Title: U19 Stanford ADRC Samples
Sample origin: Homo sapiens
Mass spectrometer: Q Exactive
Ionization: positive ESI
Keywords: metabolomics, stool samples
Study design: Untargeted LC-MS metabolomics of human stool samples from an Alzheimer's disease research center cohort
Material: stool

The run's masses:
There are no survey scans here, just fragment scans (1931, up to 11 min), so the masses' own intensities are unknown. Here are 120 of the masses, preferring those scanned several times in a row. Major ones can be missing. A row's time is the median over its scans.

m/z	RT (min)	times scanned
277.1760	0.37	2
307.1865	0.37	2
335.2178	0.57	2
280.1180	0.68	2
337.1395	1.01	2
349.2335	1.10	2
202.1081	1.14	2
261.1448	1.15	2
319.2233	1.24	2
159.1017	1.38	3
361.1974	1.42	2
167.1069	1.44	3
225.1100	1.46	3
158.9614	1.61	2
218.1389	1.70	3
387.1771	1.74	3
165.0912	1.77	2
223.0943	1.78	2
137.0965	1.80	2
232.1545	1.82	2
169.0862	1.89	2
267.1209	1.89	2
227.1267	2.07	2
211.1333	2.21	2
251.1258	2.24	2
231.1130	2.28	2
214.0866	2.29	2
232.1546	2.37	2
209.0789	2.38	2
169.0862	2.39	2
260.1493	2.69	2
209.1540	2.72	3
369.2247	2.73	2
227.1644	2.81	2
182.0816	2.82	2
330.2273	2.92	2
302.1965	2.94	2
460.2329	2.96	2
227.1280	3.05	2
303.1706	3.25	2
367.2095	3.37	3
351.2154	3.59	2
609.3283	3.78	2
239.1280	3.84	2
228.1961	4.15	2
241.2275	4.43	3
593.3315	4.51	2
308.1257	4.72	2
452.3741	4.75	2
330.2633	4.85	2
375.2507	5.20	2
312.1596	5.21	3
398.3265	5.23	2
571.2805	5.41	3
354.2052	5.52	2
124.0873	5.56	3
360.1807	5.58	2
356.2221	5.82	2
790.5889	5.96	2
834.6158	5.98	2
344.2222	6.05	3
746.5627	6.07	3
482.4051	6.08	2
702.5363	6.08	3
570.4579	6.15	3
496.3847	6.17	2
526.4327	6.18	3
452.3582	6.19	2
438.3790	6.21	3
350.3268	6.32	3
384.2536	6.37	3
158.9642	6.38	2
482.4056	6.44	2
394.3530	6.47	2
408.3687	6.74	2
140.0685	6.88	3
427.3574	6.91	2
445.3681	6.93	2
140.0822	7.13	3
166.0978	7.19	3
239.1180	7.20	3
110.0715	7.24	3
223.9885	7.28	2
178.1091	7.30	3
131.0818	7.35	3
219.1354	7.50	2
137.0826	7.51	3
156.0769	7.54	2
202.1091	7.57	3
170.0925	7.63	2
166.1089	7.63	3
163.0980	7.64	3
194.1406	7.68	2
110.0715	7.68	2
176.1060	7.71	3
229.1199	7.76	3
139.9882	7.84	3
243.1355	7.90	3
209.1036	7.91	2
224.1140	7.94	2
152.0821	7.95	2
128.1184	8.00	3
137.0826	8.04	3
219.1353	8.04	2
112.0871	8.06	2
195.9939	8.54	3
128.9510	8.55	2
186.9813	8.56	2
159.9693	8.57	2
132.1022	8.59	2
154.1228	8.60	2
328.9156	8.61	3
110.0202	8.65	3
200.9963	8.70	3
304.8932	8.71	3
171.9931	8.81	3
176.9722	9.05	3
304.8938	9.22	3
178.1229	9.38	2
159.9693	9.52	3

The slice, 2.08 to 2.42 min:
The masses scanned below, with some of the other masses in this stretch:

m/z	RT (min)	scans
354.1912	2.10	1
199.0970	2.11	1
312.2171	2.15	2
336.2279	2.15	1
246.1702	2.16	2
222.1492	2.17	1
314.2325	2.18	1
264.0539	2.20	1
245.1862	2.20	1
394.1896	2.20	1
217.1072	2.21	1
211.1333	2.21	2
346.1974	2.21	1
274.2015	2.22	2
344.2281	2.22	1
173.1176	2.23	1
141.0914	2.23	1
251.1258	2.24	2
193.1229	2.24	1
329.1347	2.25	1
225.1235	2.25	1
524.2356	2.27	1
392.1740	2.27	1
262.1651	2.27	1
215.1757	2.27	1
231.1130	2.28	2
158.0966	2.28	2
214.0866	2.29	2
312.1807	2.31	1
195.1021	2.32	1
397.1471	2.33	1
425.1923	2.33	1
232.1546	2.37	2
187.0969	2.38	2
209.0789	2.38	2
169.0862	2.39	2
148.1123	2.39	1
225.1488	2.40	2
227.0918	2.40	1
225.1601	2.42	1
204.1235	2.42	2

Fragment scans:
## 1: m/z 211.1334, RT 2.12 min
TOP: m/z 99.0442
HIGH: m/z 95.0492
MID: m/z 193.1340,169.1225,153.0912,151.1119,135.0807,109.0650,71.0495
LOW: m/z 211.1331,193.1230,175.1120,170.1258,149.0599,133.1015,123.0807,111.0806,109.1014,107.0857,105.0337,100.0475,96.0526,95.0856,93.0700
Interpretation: Composition C12H19O3+; not identified further.
Peaks: 71.0495 C4H7O+; 93.0700 C7H9+; 95.0492 C6H7O+; 99.0442 C5H7O2+; 109.0650 C7H9O+; 133.1015 C10H13+ (loss of C2H6O3); 135.0807 C9H11O+ (loss of C3H8O2); 151.1119 C10H15O+ (loss of C2H4O2); 153.0912 C9H13O2+ (loss of C3H6O); 169.1225 C10H17O2+ (loss of C2H2O); 211.1331 C12H19O3+ precursor

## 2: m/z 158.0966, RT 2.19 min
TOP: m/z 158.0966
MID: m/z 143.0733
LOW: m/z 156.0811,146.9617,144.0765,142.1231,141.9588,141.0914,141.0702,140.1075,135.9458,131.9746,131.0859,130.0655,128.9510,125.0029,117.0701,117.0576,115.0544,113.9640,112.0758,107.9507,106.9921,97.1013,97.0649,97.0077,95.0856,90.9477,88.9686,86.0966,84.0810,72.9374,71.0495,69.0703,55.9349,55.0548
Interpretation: Composition C11H12N+; not identified further. May be an in-source fragment.
Peaks: 69.0703 C5H9+ (loss of C6H3N); 117.0701 C9H9+ (loss of C2H3N); 130.0655 C9H8N+ (loss of C2H4); 131.0859 C10H11+ (loss of HCN); 141.0702 C11H9+ (loss of NH3); 143.0733 C10H9N+•; 158.0966 C11H12N+ precursor

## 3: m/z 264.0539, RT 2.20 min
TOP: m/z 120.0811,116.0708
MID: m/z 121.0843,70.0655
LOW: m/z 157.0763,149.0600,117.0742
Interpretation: Low-mass fragments fit 120.0811 C8H10N+, 116.0708 C5H10NO2+, 70.0655 C4H8N+.

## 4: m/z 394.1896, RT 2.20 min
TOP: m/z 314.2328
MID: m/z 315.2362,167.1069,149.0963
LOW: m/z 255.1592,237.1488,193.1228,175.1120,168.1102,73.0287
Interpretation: Losses from the precursor: SO3 to 314.2328. Low-mass fragments fit 149.0963 C10H13O+. Candidate ion formulas, none certain: C17H32NO7S+, score 0.35.

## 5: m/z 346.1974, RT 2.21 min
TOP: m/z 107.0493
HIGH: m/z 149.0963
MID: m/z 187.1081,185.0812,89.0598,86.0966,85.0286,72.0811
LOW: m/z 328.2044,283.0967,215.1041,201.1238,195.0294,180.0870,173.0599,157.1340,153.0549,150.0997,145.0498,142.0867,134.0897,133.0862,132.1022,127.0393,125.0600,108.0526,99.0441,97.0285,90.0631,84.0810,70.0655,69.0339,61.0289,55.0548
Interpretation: Ion C15H28N3O6+, likely [M+H]+ of C15H27N3O6; structure open.
Peaks: 72.0811 C4H10N+; 85.0286 C4H5O2+; 86.0966 C5H12N+; 89.0598 C4H9O2+; 97.0285 C5H5O2+; 107.0493 C7H7O+; 127.0393 C6H7O3+; 133.0862 C6H13O3+; 145.0498 C6H9O4+; 149.0963 C10H13O+; 153.0549 C8H9O3+; 173.0599 C11H9O2+; 180.0870 C6H14NO5+; 185.0812 C9H13O4+; 187.1081 C8H15N2O3+; 201.1238 C9H17N2O3+

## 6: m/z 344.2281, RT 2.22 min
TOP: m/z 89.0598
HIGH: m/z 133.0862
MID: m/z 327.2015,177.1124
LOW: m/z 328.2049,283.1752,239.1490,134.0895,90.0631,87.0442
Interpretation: C14H30O8, seen as [M+NH4]+; assigned to heptaethylene glycol, OCCOCCOCCOCCOCCOCCOCCO. Likely class: Organooxygen compounds.
Possible structures for C14H30O8 [M+NH4]+ (probability): 96% heptaethylene glycol, OCCOCCOCCOCCOCCOCCOCCO; 4% something else
Peaks: 89.0598 C4H9O2+ (*CCOCCO); 133.0862 C6H13O3+ (*CCOCCOCCO); 177.1124 C8H17O4+ (*CCOCCOCCOCCO); 327.2015 C14H31O8+ (loss of NH3)

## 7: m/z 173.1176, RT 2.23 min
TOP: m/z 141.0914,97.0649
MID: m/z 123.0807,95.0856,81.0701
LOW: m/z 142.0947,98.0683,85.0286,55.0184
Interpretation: Composition C9H17O3+; not identified further. May be an in-source fragment.
Peaks: 81.0701 C6H9+ (loss of C3H8O3); 95.0856 C7H11+ (loss of C2H6O3); 97.0649 C6H9O+ (loss of C3H8O2); 123.0807 C8H11O+; 141.0914 C8H13O2+ (loss of CH4O)

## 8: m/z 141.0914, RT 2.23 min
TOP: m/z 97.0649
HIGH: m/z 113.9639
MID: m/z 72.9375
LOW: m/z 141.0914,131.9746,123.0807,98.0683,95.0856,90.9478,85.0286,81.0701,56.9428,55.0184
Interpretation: Composition C8H13O2+; not identified further.
Possible structures for C8H12O2 [M+H]+ (probability): 23% ethenyl hex-2-enoate, C=COC(=O)C=CCCC; 7% 6-ethenoxyhex-1-en-3-one, C=COCCCC(=O)C=C; 5% CCCC=CC(=O)CC=O (in silico); 4% 5-oxooct-6-enal, CC=CC(=O)CCCC=O; 4% ethenyl 4-methylpent-2-enoate, C=COC(=O)C=CC(C)C; 57% something else
Peaks: 55.0184 C3H3O+ (loss of C5H10O); 81.0701 C6H9+ (loss of C2H4O2); 95.0856 C7H11+ (loss of CH2O2); 97.0649 C6H9O+ (loss of C2H4O); 141.0914 C8H13O2+ precursor

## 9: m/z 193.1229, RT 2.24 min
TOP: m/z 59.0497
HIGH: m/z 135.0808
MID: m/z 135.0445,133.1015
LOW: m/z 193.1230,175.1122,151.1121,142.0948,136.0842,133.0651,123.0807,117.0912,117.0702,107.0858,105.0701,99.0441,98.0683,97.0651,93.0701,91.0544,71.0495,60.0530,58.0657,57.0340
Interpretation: Composition C12H17O2+; not identified further.
Peaks: 57.0340 C3H5O+; 59.0497 C3H7O+; 93.0701 C7H9+; 107.0858 C8H11+ (loss of C4H6O2); 133.1015 C10H13+ (loss of C2H4O2); 135.0445 C8H7O2+ (loss of C4H10); 135.0808 C9H11O+ (loss of C3H6O); 175.1122 C12H15O+ (loss of H2O); 193.1230 C12H17O2+ precursor

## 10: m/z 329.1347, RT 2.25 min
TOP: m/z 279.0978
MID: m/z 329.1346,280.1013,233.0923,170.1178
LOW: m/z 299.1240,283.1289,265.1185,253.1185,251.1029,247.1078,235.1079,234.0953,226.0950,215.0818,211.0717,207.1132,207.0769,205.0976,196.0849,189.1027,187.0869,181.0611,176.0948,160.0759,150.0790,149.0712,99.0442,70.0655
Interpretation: Ion C14H21N2O7+, likely [M+H]+ of C14H20N2O7; structure open.
Possible structures for C14H20N2O7 [M+H]+ (probability): 21% CC=C(NC1=C(OC)C(=NCC(=O)O)CC(O)(CO)C1)C(=O)O; 7% COC1=C(NC(C(=O)O)C(C)O)C=C(CO)CC1=NCC(=O)O (in silico); 72% something else
Peaks: 70.0655 C4H8N+; 99.0442 C5H7O2+; 170.1178 C9H16NO2+; 176.0948 C10H12N2O+•; 187.0869 C11H11N2O+; 189.1027 C11H13N2O+; 205.0976 C11H13N2O2+; 211.0717 C9H11N2O4+; 233.0923 C12H13N2O3+; 235.1079 C12H15N2O3+ (loss of C2H6O4); 253.1185 C12H17N2O4+ (loss of C2H4O3); 265.1185 C13H17N2O4+ (loss of CH2O2 + H2O); 279.0978 C13H15N2O5+; 283.1289 C13H19N2O5+ (loss of CH2O2); 299.1240 C13H19N2O6+ (loss of CH2O); 329.1346 C14H21N2O7+ precursor

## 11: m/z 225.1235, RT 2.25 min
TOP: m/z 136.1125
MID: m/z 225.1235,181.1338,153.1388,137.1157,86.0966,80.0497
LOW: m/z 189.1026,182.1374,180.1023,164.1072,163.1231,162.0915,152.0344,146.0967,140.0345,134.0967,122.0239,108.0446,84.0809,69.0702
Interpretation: Ion C11H17N2O3+, likely [M+H]+ of C11H16N2O3; structure open.
Possible structures for C11H16N2O3 [M+H]+ (probability): 12% NCCCCCn1c(C=O)ccc1C(=O)O (in silico); 88% something else
Peaks: 69.0702 C5H9+; 80.0497 C5H6N+; 84.0809 C5H10N+; 86.0966 C5H12N+; 122.0239 C6H4NO2+; 134.0967 C9H12N+ (loss of C2H5NO3); 136.1125 C9H14N+ (loss of C2H3NO3); 152.0344 C7H6NO3+ (loss of C4H11N); 153.1388 C9H17N2+ (loss of C2O3); 162.0915 C10H12NO+ (loss of CH5NO2); 164.1072 C10H14NO+ (loss of CH3NO2); 181.1338 C10H17N2O+ (loss of CO2); 189.1026 C11H13N2O+ (loss of 2 H2O); 225.1235 C11H17N2O3+ precursor

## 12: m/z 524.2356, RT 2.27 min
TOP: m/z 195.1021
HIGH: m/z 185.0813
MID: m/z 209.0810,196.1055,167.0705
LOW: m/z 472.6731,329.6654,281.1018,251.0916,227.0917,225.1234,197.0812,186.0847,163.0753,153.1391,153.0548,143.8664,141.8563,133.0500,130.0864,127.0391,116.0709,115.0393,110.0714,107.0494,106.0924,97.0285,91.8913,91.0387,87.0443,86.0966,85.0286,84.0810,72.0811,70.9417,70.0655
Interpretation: Ion C22H38NO13+, likely [M+NH4]+ of C22H34O13; structure open.
Peaks: 97.0285 C5H5O2+; 107.0494 C7H7O+; 115.0393 C5H7O3+; 133.0500 C5H9O4+; 153.0548 C8H9O3+; 163.0753 C10H11O2+; 167.0705 C9H11O3+; 185.0813 C9H13O4+; 195.1021 C11H15O3+; 197.0812 C10H13O4+; 209.0810 C11H13O4+; 227.0917 C11H15O5+; 251.0916 C13H15O5+; 281.1018 C14H17O6+

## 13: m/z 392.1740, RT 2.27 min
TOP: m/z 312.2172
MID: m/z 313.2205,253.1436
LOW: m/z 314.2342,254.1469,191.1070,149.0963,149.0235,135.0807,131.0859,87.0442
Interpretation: Losses from the precursor: SO3 to 312.2172. Candidate ion formulas, none certain: C17H30NO7S+, score 0.57. Assuming C17H30NO7S+: fragments: 312.2172 C17H30NO4+, 253.1436 C14H21O4+, 191.1070 C12H15O2+, 149.0963 C10H13O+.

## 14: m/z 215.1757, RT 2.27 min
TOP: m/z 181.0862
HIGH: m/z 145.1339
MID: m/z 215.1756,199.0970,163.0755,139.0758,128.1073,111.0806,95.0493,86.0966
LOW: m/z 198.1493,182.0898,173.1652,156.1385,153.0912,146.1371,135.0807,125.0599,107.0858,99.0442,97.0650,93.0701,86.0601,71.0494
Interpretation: Ion C11H23N2O2+, likely [M+H]+ of C11H22N2O2; structure open. Some main peaks are unassigned, so the spectrum may be mixed.

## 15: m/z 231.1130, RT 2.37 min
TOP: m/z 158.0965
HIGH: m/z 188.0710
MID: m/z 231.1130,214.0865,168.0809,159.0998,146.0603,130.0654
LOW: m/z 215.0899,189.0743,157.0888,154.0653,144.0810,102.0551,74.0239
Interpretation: Neutral formula C13H14N2O2 ([M+H]+); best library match Tetrahydroharman-3-carboxylic acid, SMILES CC1NC(C(=O)O)Cc2c1[nH]c1ccccc21. Compound class: Harmala alkaloids.
Peaks: 74.0239 C2H4NO2+; 102.0551 C4H8NO2+; 130.0654 C9H8N+ indolylmethyl (quinolinium); 144.0810 C10H10N+ (loss of C3H5NO2); 146.0603 C9H8NO+ (loss of C4H7NO); 154.0653 C11H8N+ (loss of C2H7NO2); 158.0965 C11H12N+ (loss of C2H3NO2); 168.0809 C12H10N+ (loss of CH5NO2); 188.0710 C11H10NO2+ (loss of C2H5N); 214.0865 C13H12NO2+ (loss of NH3); 231.1130 C13H15N2O2+ precursor

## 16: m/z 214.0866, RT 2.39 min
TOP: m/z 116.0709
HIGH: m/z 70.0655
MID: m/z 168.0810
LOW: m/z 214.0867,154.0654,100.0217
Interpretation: Comes out with scan 15, and the two masses fit one molecule, C13H14N2O2, as [M+H]+ there and [M+H-NH3]+ here. That would make the ion C13H12NO2+.

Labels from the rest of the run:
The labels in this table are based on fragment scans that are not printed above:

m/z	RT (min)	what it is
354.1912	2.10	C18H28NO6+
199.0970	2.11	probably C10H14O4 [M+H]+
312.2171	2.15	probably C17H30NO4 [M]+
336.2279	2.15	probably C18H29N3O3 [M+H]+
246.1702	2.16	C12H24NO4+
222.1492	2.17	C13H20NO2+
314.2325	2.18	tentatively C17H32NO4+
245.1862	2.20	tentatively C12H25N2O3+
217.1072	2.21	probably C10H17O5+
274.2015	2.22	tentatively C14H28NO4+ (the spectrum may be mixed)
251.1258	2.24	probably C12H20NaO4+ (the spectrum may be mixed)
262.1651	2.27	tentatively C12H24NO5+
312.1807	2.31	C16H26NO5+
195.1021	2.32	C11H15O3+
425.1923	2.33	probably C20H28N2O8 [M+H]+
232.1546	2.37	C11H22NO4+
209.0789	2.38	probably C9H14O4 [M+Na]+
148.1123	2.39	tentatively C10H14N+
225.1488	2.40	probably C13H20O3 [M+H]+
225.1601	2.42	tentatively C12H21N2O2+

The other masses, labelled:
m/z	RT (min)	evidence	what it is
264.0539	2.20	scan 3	unassigned
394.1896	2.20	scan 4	unassigned
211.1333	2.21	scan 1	C12H19O3+
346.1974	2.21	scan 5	probably C15H27N3O6 [M+H]+
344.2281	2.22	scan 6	heptaethylene glycol, C14H30O8 [M+NH4]+, usually a lab contaminant
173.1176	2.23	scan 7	C9H17O3+
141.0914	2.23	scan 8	C8H13O2+
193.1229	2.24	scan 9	C12H17O2+
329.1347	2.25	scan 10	probably C14H20N2O7 [M+H]+
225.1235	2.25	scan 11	probably C11H16N2O3 [M+H]+
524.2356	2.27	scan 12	probably C22H34O13 [M+NH4]+
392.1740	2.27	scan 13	unassigned
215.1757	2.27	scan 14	probably C11H22N2O2 [M+H]+ (the spectrum may be mixed)
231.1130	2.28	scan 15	putatively Tetrahydroharman-3-carboxylic acid, C13H14N2O2 [M+H]+
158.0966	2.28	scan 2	C11H12N+
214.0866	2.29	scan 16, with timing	probably [M+H-NH3]+ of the molecule that gives 231.1130 (putatively Tetrahydroharman-3-carboxylic acid)
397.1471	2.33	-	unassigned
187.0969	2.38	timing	probably [M+H]+ of the molecule that gives 209.0789 (C9H14O4)
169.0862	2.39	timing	probably [M+H-H2O]+ of the molecule that gives 209.0789 (C9H14O4)
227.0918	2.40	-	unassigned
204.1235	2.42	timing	probably [M+NH4]+ of the molecule that gives 209.0789 (C9H14O4)

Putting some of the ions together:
- At 2.28 min, 2 masses probably come from one molecule, putatively Tetrahydroharman-3-carboxylic acid (C13H14N2O2): 231.1130 [M+H]+ and 214.0866 [M+H-NH3]+.
- At 2.38 min, 4 masses probably come from one molecule, C9H14O4: 209.0789 [M+Na]+, 187.0969 [M+H]+, 204.1235 [M+NH4]+ and 169.0862 [M+H-H2O]+.